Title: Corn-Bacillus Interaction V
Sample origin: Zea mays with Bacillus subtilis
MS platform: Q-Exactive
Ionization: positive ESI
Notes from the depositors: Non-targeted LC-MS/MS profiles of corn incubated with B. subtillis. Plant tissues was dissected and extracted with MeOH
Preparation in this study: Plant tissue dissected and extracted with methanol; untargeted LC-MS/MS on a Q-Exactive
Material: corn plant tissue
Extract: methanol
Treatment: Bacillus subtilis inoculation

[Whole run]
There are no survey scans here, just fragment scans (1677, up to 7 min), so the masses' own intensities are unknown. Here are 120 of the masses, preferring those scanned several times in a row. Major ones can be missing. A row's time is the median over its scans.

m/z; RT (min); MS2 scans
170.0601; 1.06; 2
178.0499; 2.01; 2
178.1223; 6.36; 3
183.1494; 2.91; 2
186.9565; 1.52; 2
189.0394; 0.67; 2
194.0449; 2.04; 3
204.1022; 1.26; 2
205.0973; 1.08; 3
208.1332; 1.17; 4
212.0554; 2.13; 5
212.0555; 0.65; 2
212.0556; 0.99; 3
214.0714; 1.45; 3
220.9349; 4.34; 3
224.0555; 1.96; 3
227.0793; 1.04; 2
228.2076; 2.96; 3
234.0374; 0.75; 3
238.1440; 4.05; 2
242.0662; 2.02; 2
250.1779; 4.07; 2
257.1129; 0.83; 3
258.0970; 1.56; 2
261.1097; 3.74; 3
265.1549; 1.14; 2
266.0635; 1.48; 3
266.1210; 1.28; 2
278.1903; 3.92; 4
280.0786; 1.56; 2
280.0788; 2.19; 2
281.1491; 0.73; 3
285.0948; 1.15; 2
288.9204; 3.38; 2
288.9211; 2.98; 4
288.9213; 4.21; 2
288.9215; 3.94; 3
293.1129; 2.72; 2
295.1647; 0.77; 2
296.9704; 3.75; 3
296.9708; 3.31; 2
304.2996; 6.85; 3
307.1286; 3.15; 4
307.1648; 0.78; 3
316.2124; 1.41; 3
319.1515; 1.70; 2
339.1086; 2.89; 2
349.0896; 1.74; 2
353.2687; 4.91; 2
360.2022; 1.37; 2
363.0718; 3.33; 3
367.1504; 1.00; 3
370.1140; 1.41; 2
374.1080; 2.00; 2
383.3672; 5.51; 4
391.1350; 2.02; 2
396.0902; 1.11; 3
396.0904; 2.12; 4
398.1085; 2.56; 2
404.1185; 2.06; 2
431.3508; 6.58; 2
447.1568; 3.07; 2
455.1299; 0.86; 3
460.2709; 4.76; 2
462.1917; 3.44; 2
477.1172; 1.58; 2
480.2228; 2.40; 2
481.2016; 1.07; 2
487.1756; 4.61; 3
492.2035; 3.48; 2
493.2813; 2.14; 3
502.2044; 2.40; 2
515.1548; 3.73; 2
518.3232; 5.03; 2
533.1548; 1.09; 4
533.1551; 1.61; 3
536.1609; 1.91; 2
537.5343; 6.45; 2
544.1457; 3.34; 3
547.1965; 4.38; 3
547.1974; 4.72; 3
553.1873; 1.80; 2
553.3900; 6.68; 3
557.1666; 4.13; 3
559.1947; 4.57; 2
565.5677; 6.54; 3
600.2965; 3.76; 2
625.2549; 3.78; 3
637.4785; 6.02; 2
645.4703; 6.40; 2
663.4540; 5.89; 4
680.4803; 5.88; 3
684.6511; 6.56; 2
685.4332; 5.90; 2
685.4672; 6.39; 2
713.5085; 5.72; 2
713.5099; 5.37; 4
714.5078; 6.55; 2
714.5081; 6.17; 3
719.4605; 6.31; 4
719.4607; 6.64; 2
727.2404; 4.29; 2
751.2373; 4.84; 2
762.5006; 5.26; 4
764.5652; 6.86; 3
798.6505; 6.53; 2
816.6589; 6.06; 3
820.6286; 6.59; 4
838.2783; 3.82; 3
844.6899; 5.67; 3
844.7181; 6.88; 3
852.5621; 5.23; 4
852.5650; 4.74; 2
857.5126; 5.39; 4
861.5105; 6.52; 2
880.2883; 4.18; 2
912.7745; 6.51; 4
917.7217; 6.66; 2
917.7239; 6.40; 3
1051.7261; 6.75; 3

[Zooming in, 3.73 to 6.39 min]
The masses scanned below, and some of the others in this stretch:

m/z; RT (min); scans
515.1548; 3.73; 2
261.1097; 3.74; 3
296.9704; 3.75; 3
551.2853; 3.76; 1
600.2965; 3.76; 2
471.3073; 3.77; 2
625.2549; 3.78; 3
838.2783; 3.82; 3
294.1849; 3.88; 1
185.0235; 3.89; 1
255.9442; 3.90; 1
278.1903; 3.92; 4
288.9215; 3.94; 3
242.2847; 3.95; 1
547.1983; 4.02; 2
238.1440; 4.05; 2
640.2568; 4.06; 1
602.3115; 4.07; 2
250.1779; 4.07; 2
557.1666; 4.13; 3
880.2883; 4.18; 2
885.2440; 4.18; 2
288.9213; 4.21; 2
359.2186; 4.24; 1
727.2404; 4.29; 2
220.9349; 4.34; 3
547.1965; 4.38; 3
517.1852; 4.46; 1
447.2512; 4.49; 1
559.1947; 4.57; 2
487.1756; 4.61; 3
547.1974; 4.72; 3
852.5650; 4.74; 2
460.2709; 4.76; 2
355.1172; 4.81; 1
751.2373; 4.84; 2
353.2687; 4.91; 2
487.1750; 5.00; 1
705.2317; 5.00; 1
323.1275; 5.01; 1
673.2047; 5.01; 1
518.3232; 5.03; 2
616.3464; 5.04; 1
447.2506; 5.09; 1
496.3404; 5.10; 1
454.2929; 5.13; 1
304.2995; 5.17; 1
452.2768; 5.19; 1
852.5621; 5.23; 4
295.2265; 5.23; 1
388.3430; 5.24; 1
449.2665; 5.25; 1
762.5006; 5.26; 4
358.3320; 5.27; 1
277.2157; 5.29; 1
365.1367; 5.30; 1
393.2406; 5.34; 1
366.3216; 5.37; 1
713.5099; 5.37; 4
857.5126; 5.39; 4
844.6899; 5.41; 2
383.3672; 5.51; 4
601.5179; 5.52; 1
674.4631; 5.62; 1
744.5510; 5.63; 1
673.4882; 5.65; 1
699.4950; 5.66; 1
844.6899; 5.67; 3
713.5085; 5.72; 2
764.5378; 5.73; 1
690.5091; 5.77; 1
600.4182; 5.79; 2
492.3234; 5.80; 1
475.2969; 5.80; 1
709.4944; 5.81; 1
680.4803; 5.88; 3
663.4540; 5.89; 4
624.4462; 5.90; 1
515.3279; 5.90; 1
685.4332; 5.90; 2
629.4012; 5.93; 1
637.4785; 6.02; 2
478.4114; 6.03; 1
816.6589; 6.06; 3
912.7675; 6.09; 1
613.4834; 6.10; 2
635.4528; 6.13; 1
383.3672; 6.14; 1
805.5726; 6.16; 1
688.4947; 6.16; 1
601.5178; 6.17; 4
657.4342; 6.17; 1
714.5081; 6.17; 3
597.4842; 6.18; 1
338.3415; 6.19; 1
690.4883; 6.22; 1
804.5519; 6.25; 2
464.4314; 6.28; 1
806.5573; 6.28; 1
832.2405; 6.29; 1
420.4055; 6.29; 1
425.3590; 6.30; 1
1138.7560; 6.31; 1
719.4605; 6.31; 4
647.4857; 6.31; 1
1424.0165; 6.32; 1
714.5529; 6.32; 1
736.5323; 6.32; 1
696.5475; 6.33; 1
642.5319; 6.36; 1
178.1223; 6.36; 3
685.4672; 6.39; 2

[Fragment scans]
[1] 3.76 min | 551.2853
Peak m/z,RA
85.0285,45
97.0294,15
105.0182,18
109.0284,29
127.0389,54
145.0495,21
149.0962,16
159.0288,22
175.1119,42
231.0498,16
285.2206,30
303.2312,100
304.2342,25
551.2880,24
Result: C29H43O10+; most likely C29H42O10 as [M+H]+. No structure assigned. (p = 0.93)

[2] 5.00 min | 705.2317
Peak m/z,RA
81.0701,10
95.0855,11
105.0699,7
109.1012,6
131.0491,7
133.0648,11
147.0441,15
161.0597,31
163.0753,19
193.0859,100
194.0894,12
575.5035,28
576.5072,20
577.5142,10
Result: Peaks explained: 193.0859 C11H13O3+, 161.0597 C10H9O2+. C39H38NaO11+; most likely C39H38O11 as [M+Na]+. No structure assigned. (p = 0.93)

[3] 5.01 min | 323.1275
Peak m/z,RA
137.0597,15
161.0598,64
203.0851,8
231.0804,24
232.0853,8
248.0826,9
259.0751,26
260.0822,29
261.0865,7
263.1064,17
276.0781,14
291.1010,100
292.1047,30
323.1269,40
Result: Assigned product ions: 291.1010 C19H15O3+, 259.0751 C18H11O2+, 161.0598 C10H9O2+. Ion formula C20H19O4+; adduct and structure open. (p = 1.00)

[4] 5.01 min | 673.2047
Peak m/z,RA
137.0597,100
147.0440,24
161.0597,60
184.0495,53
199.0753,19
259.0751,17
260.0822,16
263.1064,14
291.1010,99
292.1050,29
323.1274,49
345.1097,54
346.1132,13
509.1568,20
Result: C38H34NaO10+; most likely C38H34O10 as [M+Na]+. No structure assigned. (p = 0.98).
Ranked candidates for C38H34O10 [M+Na]+: COc1cc(C2Oc3c(OC)cc(C=CCOC(=O)C=Cc4ccc(O)cc4)cc3C2COC(=O)C=Cc2ccc(O)cc2)ccc1O (in silico) 0.11 | COc1cc(C2Oc3c(ccc(C=CCOC(=O)C=Cc4ccc(O)cc4)c3OC)C2COC(=O)C=Cc2ccc(O)cc2)ccc1O (in silico) 0.03 | none of these 0.86

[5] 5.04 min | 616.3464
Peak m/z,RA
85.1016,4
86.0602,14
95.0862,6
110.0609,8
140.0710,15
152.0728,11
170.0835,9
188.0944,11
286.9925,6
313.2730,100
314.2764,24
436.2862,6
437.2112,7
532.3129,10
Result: C27H55NO12P+; most likely C27H54NO12P as [M+H]+. No structure assigned. (p = 0.95)

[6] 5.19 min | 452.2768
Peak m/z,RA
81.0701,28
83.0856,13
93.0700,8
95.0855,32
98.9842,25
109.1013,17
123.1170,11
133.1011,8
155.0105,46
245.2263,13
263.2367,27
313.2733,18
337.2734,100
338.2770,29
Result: Ion formula C21H43NO7P+; adduct and structure open. (p = 0.99) Class: Glycerophospholipids.

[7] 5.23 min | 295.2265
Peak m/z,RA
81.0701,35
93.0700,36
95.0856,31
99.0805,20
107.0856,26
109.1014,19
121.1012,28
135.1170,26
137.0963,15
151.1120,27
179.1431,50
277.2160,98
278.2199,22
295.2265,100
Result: C18H30O3, seen as [M+H]+: FA 18:3;O.

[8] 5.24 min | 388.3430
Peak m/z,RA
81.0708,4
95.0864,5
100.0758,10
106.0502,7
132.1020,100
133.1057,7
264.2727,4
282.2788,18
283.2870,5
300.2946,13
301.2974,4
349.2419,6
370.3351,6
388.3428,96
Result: Tentative composition C22H46NO4+. This ion alone may not settle the call. (p = 0.54)

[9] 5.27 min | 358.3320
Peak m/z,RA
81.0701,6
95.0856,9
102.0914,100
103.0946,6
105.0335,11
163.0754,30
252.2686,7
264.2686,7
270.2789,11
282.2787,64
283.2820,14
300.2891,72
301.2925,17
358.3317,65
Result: Fragments: 300.2891 C18H38NO2+, 282.2787 C18H36NO+, 270.2789 C17H36NO+, 102.0914 C5H12NO+. C21H44NO3+; most likely C21H43NO3 as [M+H]+. No structure assigned. (p = 0.78)

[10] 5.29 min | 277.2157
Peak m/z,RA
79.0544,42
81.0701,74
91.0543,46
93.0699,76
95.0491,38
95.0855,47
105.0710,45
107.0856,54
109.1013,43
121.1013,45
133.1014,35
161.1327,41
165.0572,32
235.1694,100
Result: Elutes with scan 7, and the two masses fit one molecule, C18H30O3, as [M+H]+ there and [M+H-H2O]+ here. Going by this scan only: Tentative: FA 18:4 (C18H28O2, [M+H]+).

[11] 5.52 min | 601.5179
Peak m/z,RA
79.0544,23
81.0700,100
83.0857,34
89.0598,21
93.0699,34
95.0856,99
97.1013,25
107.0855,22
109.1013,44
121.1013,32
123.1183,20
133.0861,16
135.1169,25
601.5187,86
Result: C39H69O4+; most likely C39H70O5 as [M+H-H2O]+. No structure assigned. (p = 0.93)

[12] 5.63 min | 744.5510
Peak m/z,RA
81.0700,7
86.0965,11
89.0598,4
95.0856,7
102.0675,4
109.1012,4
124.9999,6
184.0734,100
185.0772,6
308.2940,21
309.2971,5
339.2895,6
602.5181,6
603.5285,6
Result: Fragments: 308.2940 C20H38NO+, 184.0734 C5H15NO4P+, 86.0965 C5H12N+, 81.0700 C6H9+. Ion formula C41H79NO8P+; adduct and structure open. (p = 0.99)

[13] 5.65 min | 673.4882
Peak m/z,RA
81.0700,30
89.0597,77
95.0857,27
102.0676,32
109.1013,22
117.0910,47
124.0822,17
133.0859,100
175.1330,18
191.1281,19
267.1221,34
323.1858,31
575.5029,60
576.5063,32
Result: Fragments with one fitting formula: 109.1013 C8H13+, 95.0857 C7H11+, 89.0597 C4H9O2+, 81.0700 C6H9+. Possible markers: 89.0597 (polyethylene glycol unit). No formula scored well. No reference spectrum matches.

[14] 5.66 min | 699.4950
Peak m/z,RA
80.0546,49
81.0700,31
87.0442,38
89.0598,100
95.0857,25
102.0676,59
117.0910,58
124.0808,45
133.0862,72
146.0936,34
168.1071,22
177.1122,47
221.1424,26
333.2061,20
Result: Ion formula C39H72O8P+; adduct and structure open. This ion alone may not settle the call. (p = 0.93)

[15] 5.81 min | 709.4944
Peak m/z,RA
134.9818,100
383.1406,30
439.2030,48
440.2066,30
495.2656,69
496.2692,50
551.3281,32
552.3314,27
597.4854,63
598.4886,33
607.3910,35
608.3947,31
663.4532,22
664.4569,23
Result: Neutral losses: C2H6O to 663.4532. No formula scored well. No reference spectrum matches.

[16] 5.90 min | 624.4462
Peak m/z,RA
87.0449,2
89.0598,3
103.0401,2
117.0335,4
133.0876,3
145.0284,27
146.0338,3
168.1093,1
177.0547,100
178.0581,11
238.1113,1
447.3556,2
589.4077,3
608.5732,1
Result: C35H62NO8+; most likely C35H58O8 as [M+NH4]+. No structure assigned. (p = 0.96). Class: Cinnamic acids and derivatives.
Ranked candidates for C35H58O8 [M+NH4]+: COc1cc(C=CC(=O)OCC(O)COC(=O)CCCCCCCCCCCCCCCCCCCCCO)ccc1O (in silico) 0.11 | COc1cc(C=CC(=O)OCCCCCCCCCCCCCCCCCCCCCC(=O)OCC(O)CO)ccc1O (in silico) 0.05 | none of these 0.84

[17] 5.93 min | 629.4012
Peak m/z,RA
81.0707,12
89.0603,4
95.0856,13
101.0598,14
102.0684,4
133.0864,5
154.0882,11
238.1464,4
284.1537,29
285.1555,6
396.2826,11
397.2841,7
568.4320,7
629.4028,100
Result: Appears at about the same time as scan 16, and together they fit one molecule, C35H58O8, as [M+NH4]+ there and [M+Na]+ here. The ion is then C35H58NaO8+.

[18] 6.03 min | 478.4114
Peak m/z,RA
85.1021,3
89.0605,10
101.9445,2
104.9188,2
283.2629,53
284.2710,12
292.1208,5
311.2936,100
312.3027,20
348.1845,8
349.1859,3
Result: Tentative composition C26H56NO6+. A better scan would help confirm this. Much of the strong signal is not assigned to this ion.

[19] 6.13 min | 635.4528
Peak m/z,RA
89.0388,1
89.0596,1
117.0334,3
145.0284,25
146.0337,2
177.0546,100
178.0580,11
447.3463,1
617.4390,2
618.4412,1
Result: Assigned ions: 177.0546 C10H9O3+, 145.0284 C9H5O2+. Tentatively COc1cc(C=CC(=O)OCCCCCCCCCCCCCCCCCCCCCCCC(=O)OCC(O)CO)ccc1O or a related isomer (C37H62O8, [M+H]+). (p = 0.52).
Ranked candidates for C37H62O8 [M+H]+: COc1cc(C=CC(=O)OCCCCCCCCCCCCCCCCCCCCCCCC(=O)OCC(O)CO)ccc1O 0.24 | COc1cc(C=CC(=O)OCC(O)COC(=O)CCCCCCCCCCCCCCCCCCCCCCCO)ccc1O (in silico) 0.03 | none of these 0.73

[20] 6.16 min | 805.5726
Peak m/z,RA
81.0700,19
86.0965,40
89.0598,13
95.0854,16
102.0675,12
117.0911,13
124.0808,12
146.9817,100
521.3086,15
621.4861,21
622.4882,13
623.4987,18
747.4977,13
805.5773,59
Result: Fragments with one fitting formula: 117.0911 C6H13O2+, 95.0854 C7H11+, 89.0598 C4H9O2+, 86.0965 C5H12N+, 81.0700 C6H9+. No formula scored well. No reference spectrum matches.

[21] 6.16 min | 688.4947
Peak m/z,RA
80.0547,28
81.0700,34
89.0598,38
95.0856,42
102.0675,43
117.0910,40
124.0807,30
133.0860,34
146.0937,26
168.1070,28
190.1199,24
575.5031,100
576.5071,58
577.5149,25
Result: Tentative composition C37H71NO8P+. A better scan would help confirm this. (p = 0.82)

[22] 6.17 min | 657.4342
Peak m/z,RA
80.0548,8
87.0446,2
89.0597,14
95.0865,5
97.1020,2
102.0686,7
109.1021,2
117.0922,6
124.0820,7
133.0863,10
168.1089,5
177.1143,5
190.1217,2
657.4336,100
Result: Elutes with scan 19, and the two masses fit one molecule, C37H62O8, as [M+H]+ there and [M+Na]+ here. The ion is then C37H62NaO8+.

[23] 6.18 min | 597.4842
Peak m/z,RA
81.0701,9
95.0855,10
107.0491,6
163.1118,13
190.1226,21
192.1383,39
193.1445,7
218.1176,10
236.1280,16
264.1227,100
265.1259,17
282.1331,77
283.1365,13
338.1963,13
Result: Tentative composition C39H65O4+. A better scan would help confirm this. Much of the strong signal is not assigned to this ion.

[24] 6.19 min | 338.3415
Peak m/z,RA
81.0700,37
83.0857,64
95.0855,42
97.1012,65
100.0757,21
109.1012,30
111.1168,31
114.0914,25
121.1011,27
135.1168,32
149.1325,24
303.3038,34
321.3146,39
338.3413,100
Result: Neutral losses: NH3 to 321.3146, H2O + NH3 to 303.3038. Peaks explained: 321.3146 C22H41O+, 303.3038 C22H39+, 97.1012 C7H13+, 95.0855 C7H11+, 83.0857 C6H11+, 81.0700 C6H9+. C22H44NO+; most likely C22H43NO as [M+H]+. No structure assigned. (p = 0.98)

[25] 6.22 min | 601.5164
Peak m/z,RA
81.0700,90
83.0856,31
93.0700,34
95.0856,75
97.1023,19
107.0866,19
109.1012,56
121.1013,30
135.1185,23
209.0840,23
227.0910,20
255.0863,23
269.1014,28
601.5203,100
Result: Tentative composition C39H69O4+.

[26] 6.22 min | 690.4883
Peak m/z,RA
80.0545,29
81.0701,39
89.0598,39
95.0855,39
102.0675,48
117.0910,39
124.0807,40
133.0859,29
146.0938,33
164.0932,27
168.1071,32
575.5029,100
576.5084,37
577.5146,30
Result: Fragments with one fitting formula: 117.0910 C6H13O2+, 95.0855 C7H11+, 89.0598 C4H9O2+, 81.0701 C6H9+. Possible markers: 89.0598 (polyethylene glycol unit). No formula scored well. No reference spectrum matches.

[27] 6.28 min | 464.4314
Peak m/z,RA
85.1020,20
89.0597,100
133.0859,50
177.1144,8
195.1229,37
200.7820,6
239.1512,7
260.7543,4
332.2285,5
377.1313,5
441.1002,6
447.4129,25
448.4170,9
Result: Tentatively 2-[2-[2-(2-octadecoxyethoxy)ethoxy]ethoxy]ethanol, CCCCCCCCCCCCCCCCCCOCCOCCOCCOCCO or a related isomer (C26H54O5, [M+NH4]+). (p = 0.65)

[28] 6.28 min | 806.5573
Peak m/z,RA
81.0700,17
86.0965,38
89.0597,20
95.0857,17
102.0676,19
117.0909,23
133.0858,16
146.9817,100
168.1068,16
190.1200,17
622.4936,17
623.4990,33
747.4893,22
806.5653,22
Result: Fragments with one fitting formula: 95.0857 C7H11+, 89.0597 C4H9O2+, 86.0965 C5H12N+, 81.0700 C6H9+. Possible markers: 89.0597 (polyethylene glycol unit). No formula scored well. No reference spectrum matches.

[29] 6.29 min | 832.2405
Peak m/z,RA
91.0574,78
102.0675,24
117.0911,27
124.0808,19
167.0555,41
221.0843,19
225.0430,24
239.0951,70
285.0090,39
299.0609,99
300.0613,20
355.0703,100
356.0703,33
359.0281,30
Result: Reads as siloxane background ion. (p = 0.95)

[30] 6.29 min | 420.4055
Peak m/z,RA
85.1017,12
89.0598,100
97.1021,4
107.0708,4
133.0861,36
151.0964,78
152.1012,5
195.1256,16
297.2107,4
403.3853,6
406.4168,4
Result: Assigned ions: 151.0964 C6H15O4+, 85.1017 C6H13+. Tentatively 2-[2-(2-octadecoxyethoxy)ethoxy]ethanol, CCCCCCCCCCCCCCCCCCOCCOCCOCCO or a related isomer (C24H50O4, [M+NH4]+). (p = 0.65)

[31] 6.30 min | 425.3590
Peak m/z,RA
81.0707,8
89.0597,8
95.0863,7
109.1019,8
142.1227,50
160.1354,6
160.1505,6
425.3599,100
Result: Ion formula C24H50NaO4+; adduct and structure open. This ion alone may not settle the call.

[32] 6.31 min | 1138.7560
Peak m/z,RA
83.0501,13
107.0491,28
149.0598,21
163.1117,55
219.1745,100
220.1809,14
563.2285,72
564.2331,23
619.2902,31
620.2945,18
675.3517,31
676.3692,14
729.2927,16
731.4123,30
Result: Tentative composition C69H104NO12+. (p = 0.55).
Ranked candidates for C69H100O12 [M+NH4]+: CC(C)(C)c1cc(CCC(=O)OC(OC(=O)CCc2cc(C(C)(C)C)c(O)c(C(C)(C)C)c2)(OC(=O)CCc2cc(C(C)(C)C)c(O)c(C(C)(C)C)c2)OC(=O)CCc2cc(C(C)(C)C)c(O)c(C(C)(C)C)c2)cc(C(C)(C)C)c1O 0.11 | CC(C)(C)c1cc(CCC(=O)OCC(COC(=O)CCc2cc(C(C)(C)C)c(O)c(C(C)(C)C)c2)(COC(=O)CCc2cc(C(C)(C)C)c(O)c(C(C)(C)C)c2)COC(=O)CCc2cc(C(C)(C)C)c(O)c(C(C)(C)C)c2)ccc1O 0.09 | none of these 0.80

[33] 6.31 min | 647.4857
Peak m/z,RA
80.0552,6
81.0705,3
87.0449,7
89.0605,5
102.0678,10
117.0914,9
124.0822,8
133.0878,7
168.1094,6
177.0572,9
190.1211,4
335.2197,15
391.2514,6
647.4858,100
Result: C37H68NaO7+; most likely C37H68O7 as [M+Na]+. No structure assigned. (p = 0.75) Class: Glycerolipids. A better scan would help confirm this.

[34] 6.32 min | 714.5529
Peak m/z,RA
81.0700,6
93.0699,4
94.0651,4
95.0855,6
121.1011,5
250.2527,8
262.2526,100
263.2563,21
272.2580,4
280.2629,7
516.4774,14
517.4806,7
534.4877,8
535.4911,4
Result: Tentatively the lipid HexCer 34:2;O3 (C40H75NO9, [M+H]+). (p = 0.52)

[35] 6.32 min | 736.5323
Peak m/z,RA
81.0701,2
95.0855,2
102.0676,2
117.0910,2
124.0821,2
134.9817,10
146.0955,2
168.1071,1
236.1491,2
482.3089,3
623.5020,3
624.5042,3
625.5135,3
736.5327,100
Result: Appears at about the same time as scan 34, and together they fit one molecule, C40H75NO9, as [M+H]+ there and [M+Na]+ here. So this ion is probably C40H75NNaO9+.

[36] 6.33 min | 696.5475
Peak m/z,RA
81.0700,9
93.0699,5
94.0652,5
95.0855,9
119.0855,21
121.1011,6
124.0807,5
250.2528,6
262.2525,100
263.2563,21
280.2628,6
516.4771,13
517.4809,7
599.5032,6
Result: Fragments with one fitting formula: 121.1011 C9H13+, 119.0855 C9H11+, 95.0855 C7H11+, 93.0699 C7H9+, 81.0700 C6H9+. No formula scored well. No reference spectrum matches.

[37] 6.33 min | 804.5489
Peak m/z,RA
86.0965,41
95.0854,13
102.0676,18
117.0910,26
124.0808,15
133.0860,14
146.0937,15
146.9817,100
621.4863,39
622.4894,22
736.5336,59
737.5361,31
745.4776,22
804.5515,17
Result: Neutral losses: C3H9N to 745.4776. Tentatively the lipid PC O-36:5;O (C44H80NO8P, [M+Na]+). (p = 0.58)

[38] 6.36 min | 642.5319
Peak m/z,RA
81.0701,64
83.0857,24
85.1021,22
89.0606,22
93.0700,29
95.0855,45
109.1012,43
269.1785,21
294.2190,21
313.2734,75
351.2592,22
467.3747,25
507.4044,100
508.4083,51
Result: Appears at about the same time as scan 33, and together they fit one molecule, C37H68O7, as [M+Na]+ there and [M+NH4]+ here. The ion is then C37H72NO7+.

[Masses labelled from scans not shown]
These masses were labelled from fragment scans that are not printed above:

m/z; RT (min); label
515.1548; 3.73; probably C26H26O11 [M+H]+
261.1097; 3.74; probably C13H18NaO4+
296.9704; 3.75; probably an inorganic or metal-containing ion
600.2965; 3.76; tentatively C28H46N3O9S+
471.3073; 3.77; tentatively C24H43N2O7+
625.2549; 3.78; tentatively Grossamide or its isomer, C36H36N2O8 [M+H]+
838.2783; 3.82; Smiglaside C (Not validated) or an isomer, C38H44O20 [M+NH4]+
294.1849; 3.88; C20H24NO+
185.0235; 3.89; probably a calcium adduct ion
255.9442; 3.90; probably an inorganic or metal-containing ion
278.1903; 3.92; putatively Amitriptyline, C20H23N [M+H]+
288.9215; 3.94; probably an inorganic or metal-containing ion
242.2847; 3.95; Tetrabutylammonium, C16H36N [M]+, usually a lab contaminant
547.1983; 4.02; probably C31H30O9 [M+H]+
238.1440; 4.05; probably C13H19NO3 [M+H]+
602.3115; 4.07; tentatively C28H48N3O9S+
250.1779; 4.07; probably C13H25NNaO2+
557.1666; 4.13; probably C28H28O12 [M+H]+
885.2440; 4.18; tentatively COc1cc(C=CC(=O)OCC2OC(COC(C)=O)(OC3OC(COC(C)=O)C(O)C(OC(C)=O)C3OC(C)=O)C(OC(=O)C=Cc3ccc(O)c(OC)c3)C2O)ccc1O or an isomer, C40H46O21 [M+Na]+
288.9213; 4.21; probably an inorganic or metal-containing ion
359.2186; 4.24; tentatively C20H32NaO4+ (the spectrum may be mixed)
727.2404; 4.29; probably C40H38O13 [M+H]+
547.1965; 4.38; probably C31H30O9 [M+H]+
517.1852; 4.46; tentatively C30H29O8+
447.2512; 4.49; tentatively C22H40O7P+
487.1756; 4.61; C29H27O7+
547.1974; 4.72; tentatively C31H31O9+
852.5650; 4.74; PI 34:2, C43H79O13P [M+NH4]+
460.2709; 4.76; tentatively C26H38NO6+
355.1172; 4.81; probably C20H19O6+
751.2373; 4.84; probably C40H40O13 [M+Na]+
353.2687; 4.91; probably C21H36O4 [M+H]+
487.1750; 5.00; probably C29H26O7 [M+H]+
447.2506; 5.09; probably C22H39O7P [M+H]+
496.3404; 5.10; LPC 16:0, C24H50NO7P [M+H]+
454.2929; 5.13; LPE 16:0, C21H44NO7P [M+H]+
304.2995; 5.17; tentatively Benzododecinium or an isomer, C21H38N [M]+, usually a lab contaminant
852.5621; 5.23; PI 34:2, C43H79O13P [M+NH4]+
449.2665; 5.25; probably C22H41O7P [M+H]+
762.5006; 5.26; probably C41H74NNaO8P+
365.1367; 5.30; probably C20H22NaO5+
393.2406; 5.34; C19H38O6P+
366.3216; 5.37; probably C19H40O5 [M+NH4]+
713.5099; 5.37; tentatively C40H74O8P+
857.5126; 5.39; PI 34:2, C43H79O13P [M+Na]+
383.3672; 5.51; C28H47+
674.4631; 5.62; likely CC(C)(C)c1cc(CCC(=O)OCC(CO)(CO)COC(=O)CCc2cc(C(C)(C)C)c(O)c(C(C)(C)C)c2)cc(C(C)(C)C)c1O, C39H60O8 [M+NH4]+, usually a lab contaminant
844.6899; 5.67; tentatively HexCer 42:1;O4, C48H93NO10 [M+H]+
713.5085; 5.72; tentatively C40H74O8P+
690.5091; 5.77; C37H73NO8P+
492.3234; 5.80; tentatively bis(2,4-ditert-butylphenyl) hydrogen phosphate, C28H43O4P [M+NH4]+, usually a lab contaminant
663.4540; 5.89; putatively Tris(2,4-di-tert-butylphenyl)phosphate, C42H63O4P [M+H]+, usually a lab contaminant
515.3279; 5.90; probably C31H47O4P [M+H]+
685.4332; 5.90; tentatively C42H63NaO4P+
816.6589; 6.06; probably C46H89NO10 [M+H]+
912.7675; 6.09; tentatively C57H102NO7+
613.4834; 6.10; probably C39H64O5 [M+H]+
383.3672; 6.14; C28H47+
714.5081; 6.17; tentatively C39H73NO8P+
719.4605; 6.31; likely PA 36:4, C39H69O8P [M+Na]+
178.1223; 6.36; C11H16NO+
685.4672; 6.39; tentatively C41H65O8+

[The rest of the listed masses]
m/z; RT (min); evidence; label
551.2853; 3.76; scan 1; probably C29H42O10 [M+H]+
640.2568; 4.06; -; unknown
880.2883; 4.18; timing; probably [M+NH4]+ of the molecule that gives 885.2440 (C40H46O21)
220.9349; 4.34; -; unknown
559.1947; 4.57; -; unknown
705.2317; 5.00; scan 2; probably C39H38O11 [M+Na]+
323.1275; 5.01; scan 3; C20H19O4+
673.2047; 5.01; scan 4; probably C38H34O10 [M+Na]+
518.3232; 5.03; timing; probably [M+Na]+ of the molecule that gives 496.3404 (LPC 16:0)
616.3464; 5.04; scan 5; probably C27H54NO12P [M+H]+
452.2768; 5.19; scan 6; C21H43NO7P+
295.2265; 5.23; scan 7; putatively FA 18:3;O, C18H30O3 [M+H]+
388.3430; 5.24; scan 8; tentatively C22H46NO4+
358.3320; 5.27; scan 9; probably C21H43NO3 [M+H]+
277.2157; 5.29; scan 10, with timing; tentatively FA 18:4 or an isomer, C18H28O2 [M+H]+, though it may just be [M+H-H2O]+ of the molecule that gives 295.2265 (putatively FA 18:3;O)
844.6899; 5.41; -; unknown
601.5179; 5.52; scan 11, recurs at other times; probably C39H70O5 [M+H-H2O]+ (perhaps background, or a peak's tail)
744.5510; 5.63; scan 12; C41H79NO8P+
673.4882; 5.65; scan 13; unknown
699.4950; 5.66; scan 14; probably C39H72O8P+
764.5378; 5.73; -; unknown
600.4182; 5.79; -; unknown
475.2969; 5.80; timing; probably [M+H]+ of the molecule that gives 492.3234 (C28H43O4P), usually a lab contaminant
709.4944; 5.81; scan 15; unknown
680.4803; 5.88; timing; probably [M+NH4]+ of the molecule that gives 663.4540 (putatively Tris(2,4-di-tert-butylphenyl)phosphate), usually a lab contaminant
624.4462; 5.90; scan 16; probably C35H58O8 [M+NH4]+
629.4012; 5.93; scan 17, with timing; probably [M+Na]+ of the molecule that gives 624.4462 (C35H58O8)
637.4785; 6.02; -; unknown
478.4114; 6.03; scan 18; tentatively C26H56NO6+ (the spectrum may be mixed)
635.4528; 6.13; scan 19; tentatively COc1cc(C=CC(=O)OCCCCCCCCCCCCCCCCCCCCCCCC(=O)OCC(O)CO)ccc1O or an isomer, C37H62O8 [M+H]+
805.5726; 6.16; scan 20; unknown
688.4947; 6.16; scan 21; tentatively C37H71NO8P+
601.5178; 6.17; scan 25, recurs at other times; tentatively C39H69O4+ (perhaps background, or a peak's tail)
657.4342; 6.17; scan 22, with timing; probably [M+Na]+ of the molecule that gives 635.4528 (C37H62O8)
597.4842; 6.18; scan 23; tentatively C39H65O4+ (the spectrum may be mixed)
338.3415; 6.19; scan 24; probably C22H43NO [M+H]+
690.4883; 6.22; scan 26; unknown
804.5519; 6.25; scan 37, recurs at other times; tentatively PC O-36:5;O, C44H80NO8P [M+Na]+ (perhaps background, or a peak's tail)
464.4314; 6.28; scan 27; tentatively 2-[2-[2-(2-octadecoxyethoxy)ethoxy]ethoxy]ethanol or an isomer, C26H54O5 [M+NH4]+, usually a lab contaminant
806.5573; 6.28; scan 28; unknown
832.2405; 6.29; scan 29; probably a siloxane background ion
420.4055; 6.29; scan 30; tentatively 2-[2-(2-octadecoxyethoxy)ethoxy]ethanol or an isomer, C24H50O4 [M+NH4]+, usually a lab contaminant
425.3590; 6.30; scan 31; probably C24H50NaO4+
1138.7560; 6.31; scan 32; tentatively C69H104NO12+
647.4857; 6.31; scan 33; probably C37H68O7 [M+Na]+
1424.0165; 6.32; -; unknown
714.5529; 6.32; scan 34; tentatively HexCer 34:2;O3, C40H75NO9 [M+H]+
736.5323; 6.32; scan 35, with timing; probably [M+Na]+ of the molecule that gives 714.5529 (tentatively HexCer 34:2;O3)
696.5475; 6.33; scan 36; unknown
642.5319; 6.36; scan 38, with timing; probably [M+NH4]+ of the molecule that gives 647.4857 (C37H68O7)

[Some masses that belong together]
- At 4.18 min, 2 masses probably come from one molecule, tentatively COc1cc(C=CC(=O)OCC2OC(COC(C)=O)(OC3OC(COC(C)=O)C(O)C(OC(C)=O)C3OC(C)=O)C(OC(=O)C=Cc3ccc(O)c(OC)c3)C2O)ccc1O or an isomer (C40H46O21): 885.2440 [M+Na]+ and 880.2883 [M+NH4]+.
- At 5.10 min, 2 masses probably come from one molecule, LPC 16:0 (C24H50NO7P): 496.3404 [M+H]+ and 518.3232 [M+Na]+.
- At 5.80 min, 2 masses probably come from one molecule, tentatively bis(2,4-ditert-butylphenyl) hydrogen phosphate (C28H43O4P), usually a lab contaminant: 492.3234 [M+NH4]+ and 475.2969 [M+H]+.
- At 5.89 min, 2 masses probably come from one molecule, putatively Tris(2,4-di-tert-butylphenyl)phosphate (C42H63O4P), usually a lab contaminant: 663.4540 [M+H]+ and 680.4803 [M+NH4]+.
- At 5.90 min, 2 masses probably come from one molecule, C35H58O8: 624.4462 [M+NH4]+ and 629.4012 [M+Na]+.
- At 6.13 min, 2 masses probably come from one molecule, tentatively COc1cc(C=CC(=O)OCCCCCCCCCCCCCCCCCCCCCCCC(=O)OCC(O)CO)ccc1O or an isomer (C37H62O8): 635.4528 [M+H]+ and 657.4342 [M+Na]+.
- At 6.31 min, 2 masses probably come from one molecule, C37H68O7: 647.4857 [M+Na]+ and 642.5319 [M+NH4]+.
- At 6.32 min, 2 masses probably come from one molecule, tentatively HexCer 34:2;O3 (C40H75NO9): 714.5529 [M+H]+ and 736.5323 [M+Na]+.